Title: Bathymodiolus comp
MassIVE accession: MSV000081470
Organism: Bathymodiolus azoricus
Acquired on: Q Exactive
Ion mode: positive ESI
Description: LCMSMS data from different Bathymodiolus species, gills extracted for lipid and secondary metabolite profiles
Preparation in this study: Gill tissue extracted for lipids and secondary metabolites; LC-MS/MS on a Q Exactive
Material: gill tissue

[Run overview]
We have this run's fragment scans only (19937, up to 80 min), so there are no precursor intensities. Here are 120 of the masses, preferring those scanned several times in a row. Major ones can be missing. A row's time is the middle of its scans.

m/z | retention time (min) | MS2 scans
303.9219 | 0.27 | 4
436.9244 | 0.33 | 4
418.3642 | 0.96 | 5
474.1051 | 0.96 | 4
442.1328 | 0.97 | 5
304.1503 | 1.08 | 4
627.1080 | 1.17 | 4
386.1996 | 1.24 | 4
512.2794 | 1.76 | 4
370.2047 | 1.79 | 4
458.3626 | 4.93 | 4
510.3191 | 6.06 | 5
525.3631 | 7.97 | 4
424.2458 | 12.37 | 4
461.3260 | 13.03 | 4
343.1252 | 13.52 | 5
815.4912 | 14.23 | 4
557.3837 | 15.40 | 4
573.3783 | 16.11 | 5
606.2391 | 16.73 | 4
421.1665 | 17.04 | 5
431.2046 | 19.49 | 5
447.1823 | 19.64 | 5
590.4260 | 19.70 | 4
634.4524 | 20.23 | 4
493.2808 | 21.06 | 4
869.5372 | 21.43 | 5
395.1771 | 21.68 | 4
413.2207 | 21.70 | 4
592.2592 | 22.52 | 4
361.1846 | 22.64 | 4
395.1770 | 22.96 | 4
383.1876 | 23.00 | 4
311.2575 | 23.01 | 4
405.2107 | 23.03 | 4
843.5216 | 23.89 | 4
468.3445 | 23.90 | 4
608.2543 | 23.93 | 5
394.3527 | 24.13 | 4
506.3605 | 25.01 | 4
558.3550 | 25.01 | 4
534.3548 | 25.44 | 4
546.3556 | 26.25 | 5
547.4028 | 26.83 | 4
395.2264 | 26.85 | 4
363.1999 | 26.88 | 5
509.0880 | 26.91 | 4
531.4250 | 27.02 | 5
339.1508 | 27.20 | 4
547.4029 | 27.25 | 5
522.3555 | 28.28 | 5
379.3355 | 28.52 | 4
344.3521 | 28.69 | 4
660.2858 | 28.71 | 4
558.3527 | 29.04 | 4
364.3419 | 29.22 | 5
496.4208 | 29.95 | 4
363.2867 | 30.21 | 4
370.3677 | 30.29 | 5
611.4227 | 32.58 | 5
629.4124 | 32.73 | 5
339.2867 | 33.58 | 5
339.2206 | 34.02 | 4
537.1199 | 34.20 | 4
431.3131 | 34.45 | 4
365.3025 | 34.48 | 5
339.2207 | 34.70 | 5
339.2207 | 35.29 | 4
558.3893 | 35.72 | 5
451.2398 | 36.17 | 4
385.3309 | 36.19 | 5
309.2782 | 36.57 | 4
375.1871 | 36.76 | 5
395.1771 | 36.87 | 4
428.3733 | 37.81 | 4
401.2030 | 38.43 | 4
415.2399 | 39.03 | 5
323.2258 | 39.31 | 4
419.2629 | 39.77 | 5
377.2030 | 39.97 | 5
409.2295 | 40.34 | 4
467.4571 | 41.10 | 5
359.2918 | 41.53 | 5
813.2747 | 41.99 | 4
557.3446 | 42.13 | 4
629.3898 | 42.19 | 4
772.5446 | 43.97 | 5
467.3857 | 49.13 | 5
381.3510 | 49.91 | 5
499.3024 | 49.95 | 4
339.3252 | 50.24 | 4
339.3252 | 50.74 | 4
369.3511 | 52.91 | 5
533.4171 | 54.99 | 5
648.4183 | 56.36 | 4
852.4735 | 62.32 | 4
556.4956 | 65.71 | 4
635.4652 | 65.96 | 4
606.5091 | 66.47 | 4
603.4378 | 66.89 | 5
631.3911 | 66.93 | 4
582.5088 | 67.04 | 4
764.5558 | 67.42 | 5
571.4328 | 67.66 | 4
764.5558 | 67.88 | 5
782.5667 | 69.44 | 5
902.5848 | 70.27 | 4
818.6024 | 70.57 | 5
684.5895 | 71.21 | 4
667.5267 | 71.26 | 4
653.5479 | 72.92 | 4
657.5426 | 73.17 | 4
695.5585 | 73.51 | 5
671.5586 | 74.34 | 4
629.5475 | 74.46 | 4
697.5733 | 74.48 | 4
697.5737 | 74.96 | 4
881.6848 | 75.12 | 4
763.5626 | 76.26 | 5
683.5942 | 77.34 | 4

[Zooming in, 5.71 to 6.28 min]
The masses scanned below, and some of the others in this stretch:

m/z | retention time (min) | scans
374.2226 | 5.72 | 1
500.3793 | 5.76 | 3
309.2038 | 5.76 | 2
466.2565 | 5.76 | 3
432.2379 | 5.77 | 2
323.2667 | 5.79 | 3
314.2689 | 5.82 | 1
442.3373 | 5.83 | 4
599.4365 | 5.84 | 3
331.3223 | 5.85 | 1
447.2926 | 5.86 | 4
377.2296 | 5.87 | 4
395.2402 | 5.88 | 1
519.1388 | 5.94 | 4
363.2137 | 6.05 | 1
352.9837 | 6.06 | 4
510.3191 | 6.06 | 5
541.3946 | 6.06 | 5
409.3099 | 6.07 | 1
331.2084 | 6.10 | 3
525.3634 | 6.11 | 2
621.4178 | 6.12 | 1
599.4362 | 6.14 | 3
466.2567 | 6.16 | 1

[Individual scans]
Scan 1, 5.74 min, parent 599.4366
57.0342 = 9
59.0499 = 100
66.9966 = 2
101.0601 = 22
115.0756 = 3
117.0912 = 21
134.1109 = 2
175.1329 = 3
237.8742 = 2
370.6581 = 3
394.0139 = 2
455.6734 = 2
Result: [M+H]+ of C30H62O11; a weak lead is CC(O)COC(C)COC(C)COC(C)COC(C)COCC(C)OCC(C)OCC(C)OCC(C)OCC(C)O or something close to it. Class: Organooxygen compounds.
Assigned peaks:
  m/z 117.0912 C6H13O2+
  m/z 101.0601 C5H9O2+
  m/z 59.0499 C3H7O+
  m/z 57.0342 C3H5O+

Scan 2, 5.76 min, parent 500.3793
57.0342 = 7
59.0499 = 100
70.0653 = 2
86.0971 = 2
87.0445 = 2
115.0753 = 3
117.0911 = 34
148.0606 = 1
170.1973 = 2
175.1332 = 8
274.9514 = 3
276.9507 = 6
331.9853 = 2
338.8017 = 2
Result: [M+NH4]+ of C24H50O9, probably PPG (8), CC(O)COC(C)COC(C)COC(C)COC(C)COC(C)COC(C)COC(C)CO.
Chance of each structure for C24H50O9 [M+NH4]+:
  PPG (8), CC(O)COC(C)COC(C)COC(C)COC(C)COC(C)COC(C)COC(C)CO (71%)
  CC(O)COC(C)COC(C)COC(C)COCC(C)OCC(C)OCC(C)OCC(C)O (6%)
  something else (23%)
Assigned peaks:
  m/z 175.1332 C9H19O3+
  m/z 117.0911 C6H13O2+
  m/z 59.0499 C3H7O+
  m/z 57.0342 C3H5O+

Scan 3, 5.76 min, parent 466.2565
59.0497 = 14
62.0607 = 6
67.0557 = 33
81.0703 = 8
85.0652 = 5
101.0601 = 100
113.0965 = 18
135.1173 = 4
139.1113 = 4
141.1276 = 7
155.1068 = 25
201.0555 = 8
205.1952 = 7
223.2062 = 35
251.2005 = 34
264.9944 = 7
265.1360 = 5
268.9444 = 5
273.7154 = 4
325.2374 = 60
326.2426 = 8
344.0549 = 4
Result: Tentative composition C21H41NO8P+.
Assigned peaks:
  m/z 325.2374 C19H33O4+
  m/z 251.2005 C16H27O2+
  m/z 223.2062 C15H27O+
  m/z 205.1952 C15H25+
  m/z 201.0555 C12H9O3+
  m/z 155.1068 C9H15O2+
  m/z 141.1276 C9H17O+
  m/z 139.1113 C9H15O+
  m/z 135.1173 C10H15+
  m/z 113.0965 C7H13O+
  m/z 101.0601 C5H9O2+
  m/z 85.0652 C5H9O+
  m/z 81.0703 C6H9+
  m/z 62.0607 C2H8NO+
  m/z 59.0497 C3H7O+

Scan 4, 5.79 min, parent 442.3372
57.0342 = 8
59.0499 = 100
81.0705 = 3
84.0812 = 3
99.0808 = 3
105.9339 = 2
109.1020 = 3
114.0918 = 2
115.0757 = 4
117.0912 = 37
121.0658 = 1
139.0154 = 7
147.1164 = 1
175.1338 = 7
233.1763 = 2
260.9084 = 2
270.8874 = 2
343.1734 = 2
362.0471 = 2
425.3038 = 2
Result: [M+NH4]+ of C21H44O8, probably PPG (7), CC(O)COC(C)COC(C)COC(C)COC(C)COC(C)COC(C)CO.
Chance of each structure for C21H44O8 [M+NH4]+:
  PPG (7), CC(O)COC(C)COC(C)COC(C)COC(C)COC(C)COC(C)CO (84%)
  CC(O)COCC(C)OCC(C)OCC(C)OCC(C)OCC(C)OCC(C)O (3%)
  something else (13%)
Assigned peaks:
  m/z 175.1338 C9H19O3+
  m/z 117.0912 C6H13O2+
  m/z 59.0499 C3H7O+
  m/z 57.0342 C3H5O+

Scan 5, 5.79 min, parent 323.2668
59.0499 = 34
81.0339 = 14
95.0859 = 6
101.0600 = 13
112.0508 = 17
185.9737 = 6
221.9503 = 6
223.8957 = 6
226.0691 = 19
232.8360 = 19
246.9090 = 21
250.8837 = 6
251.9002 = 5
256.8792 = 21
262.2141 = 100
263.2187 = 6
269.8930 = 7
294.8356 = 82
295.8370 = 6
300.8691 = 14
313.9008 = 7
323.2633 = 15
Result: Tentative composition C17H36N2NaO2+.

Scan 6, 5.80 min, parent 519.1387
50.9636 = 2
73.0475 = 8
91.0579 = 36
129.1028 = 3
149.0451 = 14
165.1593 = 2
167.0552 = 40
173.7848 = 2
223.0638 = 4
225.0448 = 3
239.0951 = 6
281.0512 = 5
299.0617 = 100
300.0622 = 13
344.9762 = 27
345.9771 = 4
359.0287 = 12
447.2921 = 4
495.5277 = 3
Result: Likely siloxane background ion.

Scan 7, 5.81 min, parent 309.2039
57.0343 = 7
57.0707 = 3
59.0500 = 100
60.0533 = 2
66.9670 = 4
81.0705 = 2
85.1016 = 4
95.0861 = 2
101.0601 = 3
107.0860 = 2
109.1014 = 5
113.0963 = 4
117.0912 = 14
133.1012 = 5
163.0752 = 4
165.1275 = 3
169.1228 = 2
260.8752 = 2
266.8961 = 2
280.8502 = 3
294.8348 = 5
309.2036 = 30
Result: [M+Na]+ of C16H30O4; a weak lead is 2,2,4-Trimethyl-1,3-pentadienol diisobutyrate, CC(C)C(=O)OCC(C)(C)C(OC(=O)C(C)C)C(C)C or something close to it.
Chance of each structure for C16H30O4 [M+Na]+:
  2,2,4-Trimethyl-1,3-pentadienol diisobutyrate, CC(C)C(=O)OCC(C)(C)C(OC(=O)C(C)C)C(C)C (29%)
  something else (71%)
Assigned peaks:
  m/z 309.2036 precursor
  m/z 133.1012 C10H13+
  m/z 117.0912 C6H13O2+
  m/z 113.0963 C7H13O+
  m/z 109.1014 C8H13+
  m/z 59.0500 C3H7O+
  m/z 57.0343 C3H5O+

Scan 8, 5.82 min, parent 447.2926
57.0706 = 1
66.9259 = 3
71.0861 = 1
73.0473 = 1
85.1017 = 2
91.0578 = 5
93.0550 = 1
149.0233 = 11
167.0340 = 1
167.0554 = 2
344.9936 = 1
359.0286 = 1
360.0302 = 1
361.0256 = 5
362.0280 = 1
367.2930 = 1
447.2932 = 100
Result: Ion formula C21H44NaO8+; adduct and structure open. This ion alone may not settle the call.

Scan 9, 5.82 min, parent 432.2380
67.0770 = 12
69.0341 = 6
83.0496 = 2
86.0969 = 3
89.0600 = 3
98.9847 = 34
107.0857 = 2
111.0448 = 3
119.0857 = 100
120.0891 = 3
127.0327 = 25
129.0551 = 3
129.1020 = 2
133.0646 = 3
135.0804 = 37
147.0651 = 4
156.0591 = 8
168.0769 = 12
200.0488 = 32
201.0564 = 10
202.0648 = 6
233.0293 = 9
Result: Tentative composition C24H34NO6+.
Assigned peaks:
  m/z 202.0648 C15H8N+
  m/z 135.0804 C9H11O+
  m/z 119.0857 C9H11+
  m/z 69.0341 C4H5O+

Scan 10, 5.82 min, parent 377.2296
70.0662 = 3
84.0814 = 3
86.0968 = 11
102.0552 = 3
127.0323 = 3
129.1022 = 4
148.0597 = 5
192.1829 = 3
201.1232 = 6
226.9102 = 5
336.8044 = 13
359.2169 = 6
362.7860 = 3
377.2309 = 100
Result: By mass alone: 129.1022 C6H13N2O+, 102.0552 C4H8NO2+, 86.0968 C5H12N+, 84.0814 C5H10N+. Commonly read as 86.0968 (leucine or isoleucine immonium), 84.0814 (lysine or pipecolate immonium), though other structures fit.

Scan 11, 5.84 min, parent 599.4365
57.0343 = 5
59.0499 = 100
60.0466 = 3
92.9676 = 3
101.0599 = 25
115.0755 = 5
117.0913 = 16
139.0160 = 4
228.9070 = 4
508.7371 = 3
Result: [M+H]+ of C30H62O11; a weak lead is CC(O)COC(C)COC(C)COC(C)COC(C)COCC(C)OCC(C)OCC(C)OCC(C)OCC(C)O or something close to it.
Assigned peaks:
  m/z 117.0913 C6H13O2+
  m/z 115.0755 C6H11O2+
  m/z 101.0599 C5H9O2+
  m/z 59.0499 C3H7O+
  m/z 57.0343 C3H5O+

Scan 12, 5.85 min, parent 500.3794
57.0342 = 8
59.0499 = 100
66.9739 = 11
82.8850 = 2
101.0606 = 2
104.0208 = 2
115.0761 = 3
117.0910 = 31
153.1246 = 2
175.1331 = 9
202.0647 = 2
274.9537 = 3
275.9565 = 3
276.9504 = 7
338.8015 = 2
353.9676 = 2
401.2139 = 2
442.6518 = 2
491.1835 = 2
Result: [M+NH4]+ of C24H50O9, probably PPG (8), CC(O)COC(C)COC(C)COC(C)COC(C)COC(C)COC(C)COC(C)CO.
Chance of each structure for C24H50O9 [M+NH4]+:
  PPG (8), CC(O)COC(C)COC(C)COC(C)COC(C)COC(C)COC(C)COC(C)CO (70%)
  CC(O)COC(C)COC(C)COC(C)COCC(C)OCC(C)OCC(C)OCC(C)O (6%)
  something else (24%)
Assigned peaks:
  m/z 175.1331 C9H19O3+
  m/z 117.0910 C6H13O2+
  m/z 59.0499 C3H7O+
  m/z 57.0342 C3H5O+

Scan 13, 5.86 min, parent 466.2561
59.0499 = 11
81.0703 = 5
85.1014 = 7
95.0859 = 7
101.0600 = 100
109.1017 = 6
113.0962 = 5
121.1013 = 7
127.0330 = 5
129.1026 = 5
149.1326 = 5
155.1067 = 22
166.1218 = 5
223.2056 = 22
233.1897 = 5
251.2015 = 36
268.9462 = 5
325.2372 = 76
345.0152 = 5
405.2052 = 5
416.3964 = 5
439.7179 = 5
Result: Tentative composition C21H41NO8P+.
Assigned peaks:
  m/z 405.2052 C19H34O7P+ (loss of C2H7NO)
  m/z 325.2372 C19H33O4+
  m/z 251.2015 C16H27O2+
  m/z 233.1897 C16H25O+
  m/z 223.2056 C15H27O+
  m/z 155.1067 C9H15O2+
  m/z 149.1326 C11H17+
  m/z 121.1013 C9H13+
  m/z 113.0962 C7H13O+
  m/z 109.1017 C8H13+
  m/z 101.0600 C5H9O2+
  m/z 95.0859 C7H11+
  m/z 85.1014 C6H13+
  m/z 81.0703 C6H9+
  m/z 59.0499 C3H7O+

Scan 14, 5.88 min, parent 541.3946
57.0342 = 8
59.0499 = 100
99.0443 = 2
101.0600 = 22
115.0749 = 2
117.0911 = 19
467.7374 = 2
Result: [M+H]+ of C27H56O10, probably PPG (9), CC(O)COC(C)COC(C)COC(C)COC(C)COC(C)COC(C)COC(C)COC(C)CO. Class: Organooxygen compounds.
Chance of each structure for C27H56O10 [M+H]+:
  PPG (9), CC(O)COC(C)COC(C)COC(C)COC(C)COC(C)COC(C)COC(C)COC(C)CO (71%)
  something else (29%)
Assigned peaks:
  m/z 117.0911 C6H13O2+
  m/z 101.0600 C5H9O2+
  m/z 59.0499 C3H7O+
  m/z 57.0342 C3H5O+

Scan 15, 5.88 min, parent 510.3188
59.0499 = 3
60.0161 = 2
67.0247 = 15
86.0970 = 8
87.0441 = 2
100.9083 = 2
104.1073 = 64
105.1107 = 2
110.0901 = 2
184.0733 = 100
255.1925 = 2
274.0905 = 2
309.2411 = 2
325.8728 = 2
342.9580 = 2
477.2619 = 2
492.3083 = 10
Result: Tentatively the lipid LPC 16:1;O (C24H48NO8P, [M+H]+).
Assigned peaks:
  m/z 492.3083 C24H47NO7P+ (loss of H2O)
  m/z 184.0733 C5H15NO4P+
  m/z 104.1073 C5H14NO+
  m/z 86.0970 C5H12N+

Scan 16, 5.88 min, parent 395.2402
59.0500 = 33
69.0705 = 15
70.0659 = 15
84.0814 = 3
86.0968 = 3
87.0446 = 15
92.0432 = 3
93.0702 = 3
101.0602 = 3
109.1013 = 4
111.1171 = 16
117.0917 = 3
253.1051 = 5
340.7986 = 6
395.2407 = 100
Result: By mass alone: 117.0917 C6H13O2+, 111.1171 C8H15+, 109.1013 C8H13+, 101.0602 C5H9O2+, 93.0702 C7H9+, 87.0446 C4H7O2+, 86.0968 C5H12N+, 84.0814 C5H10N+, 70.0659 C4H8N+, 69.0705 C5H9+. Commonly read as 70.0659 (proline immonium), though other structures fit.

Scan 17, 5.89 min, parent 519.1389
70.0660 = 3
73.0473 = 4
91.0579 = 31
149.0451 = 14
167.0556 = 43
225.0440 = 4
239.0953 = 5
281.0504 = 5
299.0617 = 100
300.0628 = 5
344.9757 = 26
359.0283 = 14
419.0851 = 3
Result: Likely siloxane background ion.

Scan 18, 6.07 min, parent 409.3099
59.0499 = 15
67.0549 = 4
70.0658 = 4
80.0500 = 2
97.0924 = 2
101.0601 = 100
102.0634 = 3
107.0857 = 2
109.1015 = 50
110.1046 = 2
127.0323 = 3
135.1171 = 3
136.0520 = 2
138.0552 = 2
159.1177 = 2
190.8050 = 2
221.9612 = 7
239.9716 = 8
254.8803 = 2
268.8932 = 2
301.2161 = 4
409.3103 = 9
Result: Tentative composition C28H41O2+.
Assigned peaks:
  m/z 409.3103 precursor
  m/z 109.1015 C8H13+
  m/z 101.0601 C5H9O2+
  m/z 67.0549 C5H7+
  m/z 59.0499 C3H7O+

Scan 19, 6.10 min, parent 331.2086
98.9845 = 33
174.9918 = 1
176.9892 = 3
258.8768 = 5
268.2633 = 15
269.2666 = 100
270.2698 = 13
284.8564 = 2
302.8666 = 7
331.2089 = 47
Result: Ion formula C15H32NaO6+; adduct and structure open. This ion alone may not settle the call. Some main peaks are unassigned, so the spectrum may be mixed.

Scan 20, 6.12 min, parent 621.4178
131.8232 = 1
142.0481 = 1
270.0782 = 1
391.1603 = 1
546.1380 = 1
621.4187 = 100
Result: Ion formula C30H62NaO11+; adduct and structure open. This ion alone may not settle the call.

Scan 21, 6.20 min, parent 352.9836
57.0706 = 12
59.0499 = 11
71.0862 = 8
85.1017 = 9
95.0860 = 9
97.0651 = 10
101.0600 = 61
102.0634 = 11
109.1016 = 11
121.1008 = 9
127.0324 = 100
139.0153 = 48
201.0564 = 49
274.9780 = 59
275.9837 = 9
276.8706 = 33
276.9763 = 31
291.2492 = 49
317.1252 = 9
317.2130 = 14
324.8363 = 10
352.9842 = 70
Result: By mass alone: 109.1016 C8H13+, 101.0600 C5H9O2+, 97.0651 C6H9O+, 95.0860 C7H11+, 85.1017 C6H13+, 71.0862 C5H11+, 59.0499 C3H7O+, 57.0706 C4H9+.

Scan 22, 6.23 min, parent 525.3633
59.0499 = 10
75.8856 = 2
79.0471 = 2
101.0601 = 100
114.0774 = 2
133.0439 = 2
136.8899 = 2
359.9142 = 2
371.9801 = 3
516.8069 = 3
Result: Tentative composition C26H53O10+.
Chance of each structure for C26H52O10 [M+H]+:
  CC(=O)OCCCOCCCOCCCOCCCOCCCOCCCOCCCOCCCO (21%)
  CCCCCCCOCCOCCOCCOCCOCCOCCOCCOCCC(=O)OCC (6%)
  something else (73%)
Assigned peaks:
  m/z 101.0601 C5H9O2+
  m/z 59.0499 C3H7O+

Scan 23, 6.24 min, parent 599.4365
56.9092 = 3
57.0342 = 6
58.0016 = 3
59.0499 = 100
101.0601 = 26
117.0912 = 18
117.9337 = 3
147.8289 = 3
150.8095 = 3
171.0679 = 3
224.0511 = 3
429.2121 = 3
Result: [M+H]+ of C30H62O11; a weak lead is CC(O)COC(C)COC(C)COC(C)COC(C)COCC(C)OCC(C)OCC(C)OCC(C)OCC(C)O or something close to it. Class: Organooxygen compounds.
Assigned peaks:
  m/z 117.0912 C6H13O2+
  m/z 101.0601 C5H9O2+
  m/z 59.0499 C3H7O+
  m/z 57.0342 C3H5O+

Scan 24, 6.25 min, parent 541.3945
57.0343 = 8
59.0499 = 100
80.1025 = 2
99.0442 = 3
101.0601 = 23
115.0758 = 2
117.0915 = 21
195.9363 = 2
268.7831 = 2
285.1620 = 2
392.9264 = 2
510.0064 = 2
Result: [M+H]+ of C27H56O10, probably PPG (9), CC(O)COC(C)COC(C)COC(C)COC(C)COC(C)COC(C)COC(C)COC(C)CO.
Chance of each structure for C27H56O10 [M+H]+:
  PPG (9), CC(O)COC(C)COC(C)COC(C)COC(C)COC(C)COC(C)COC(C)COC(C)CO (71%)
  something else (29%)
Assigned peaks:
  m/z 117.0915 C6H13O2+
  m/z 101.0601 C5H9O2+
  m/z 59.0499 C3H7O+
  m/z 57.0343 C3H5O+

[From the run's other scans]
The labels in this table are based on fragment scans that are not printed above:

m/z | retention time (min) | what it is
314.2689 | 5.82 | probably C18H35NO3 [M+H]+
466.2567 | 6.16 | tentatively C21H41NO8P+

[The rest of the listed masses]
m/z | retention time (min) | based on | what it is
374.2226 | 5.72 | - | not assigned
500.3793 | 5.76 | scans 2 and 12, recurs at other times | likely PPG (8), C24H50O9 [M+NH4]+, usually a lab contaminant (perhaps background, or a peak's tail)
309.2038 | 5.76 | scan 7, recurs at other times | tentatively 2,2,4-Trimethyl-1,3-pentadienol diisobutyrate or an isomer, C16H30O4 [M+Na]+, usually a lab contaminant (perhaps background, or a peak's tail)
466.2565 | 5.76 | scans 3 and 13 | tentatively C21H41NO8P+
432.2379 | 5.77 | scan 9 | tentatively C24H34NO6+
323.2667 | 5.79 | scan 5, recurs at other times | tentatively C17H36N2NaO2+ (perhaps background, or a peak's tail)
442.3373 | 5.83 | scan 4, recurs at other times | likely PPG (7), C21H44O8 [M+NH4]+, usually a lab contaminant (perhaps background, or a peak's tail)
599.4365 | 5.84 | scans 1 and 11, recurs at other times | tentatively CC(O)COC(C)COC(C)COC(C)COC(C)COCC(C)OCC(C)OCC(C)OCC(C)OCC(C)O or an isomer, C30H62O11 [M+H]+, usually a lab contaminant (perhaps background, or a peak's tail)
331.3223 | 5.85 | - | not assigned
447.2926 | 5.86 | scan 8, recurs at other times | probably C21H44NaO8+ (perhaps background, or a peak's tail)
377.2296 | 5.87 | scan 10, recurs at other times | not assigned (perhaps background, or a peak's tail)
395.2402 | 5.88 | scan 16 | not assigned
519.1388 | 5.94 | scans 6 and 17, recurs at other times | probably a siloxane background ion (perhaps background, or a peak's tail)
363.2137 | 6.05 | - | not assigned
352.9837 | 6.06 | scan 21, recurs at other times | not assigned (perhaps background, or a peak's tail)
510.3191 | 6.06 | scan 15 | tentatively LPC 16:1;O, C24H48NO8P [M+H]+
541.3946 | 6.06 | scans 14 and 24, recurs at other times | likely PPG (9), C27H56O10 [M+H]+, usually a lab contaminant (perhaps background, or a peak's tail)
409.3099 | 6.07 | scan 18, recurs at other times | tentatively C28H41O2+ (perhaps background, or a peak's tail)
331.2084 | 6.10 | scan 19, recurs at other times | probably C15H32NaO6+ (the spectrum may be mixed) (perhaps background, or a peak's tail)
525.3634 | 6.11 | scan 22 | tentatively C26H53O10+
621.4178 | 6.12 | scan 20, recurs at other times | probably C30H62NaO11+ (perhaps background, or a peak's tail)
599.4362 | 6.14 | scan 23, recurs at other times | tentatively CC(O)COC(C)COC(C)COC(C)COC(C)COCC(C)OCC(C)OCC(C)OCC(C)OCC(C)O or an isomer, C30H62O11 [M+H]+, usually a lab contaminant (perhaps background, or a peak's tail)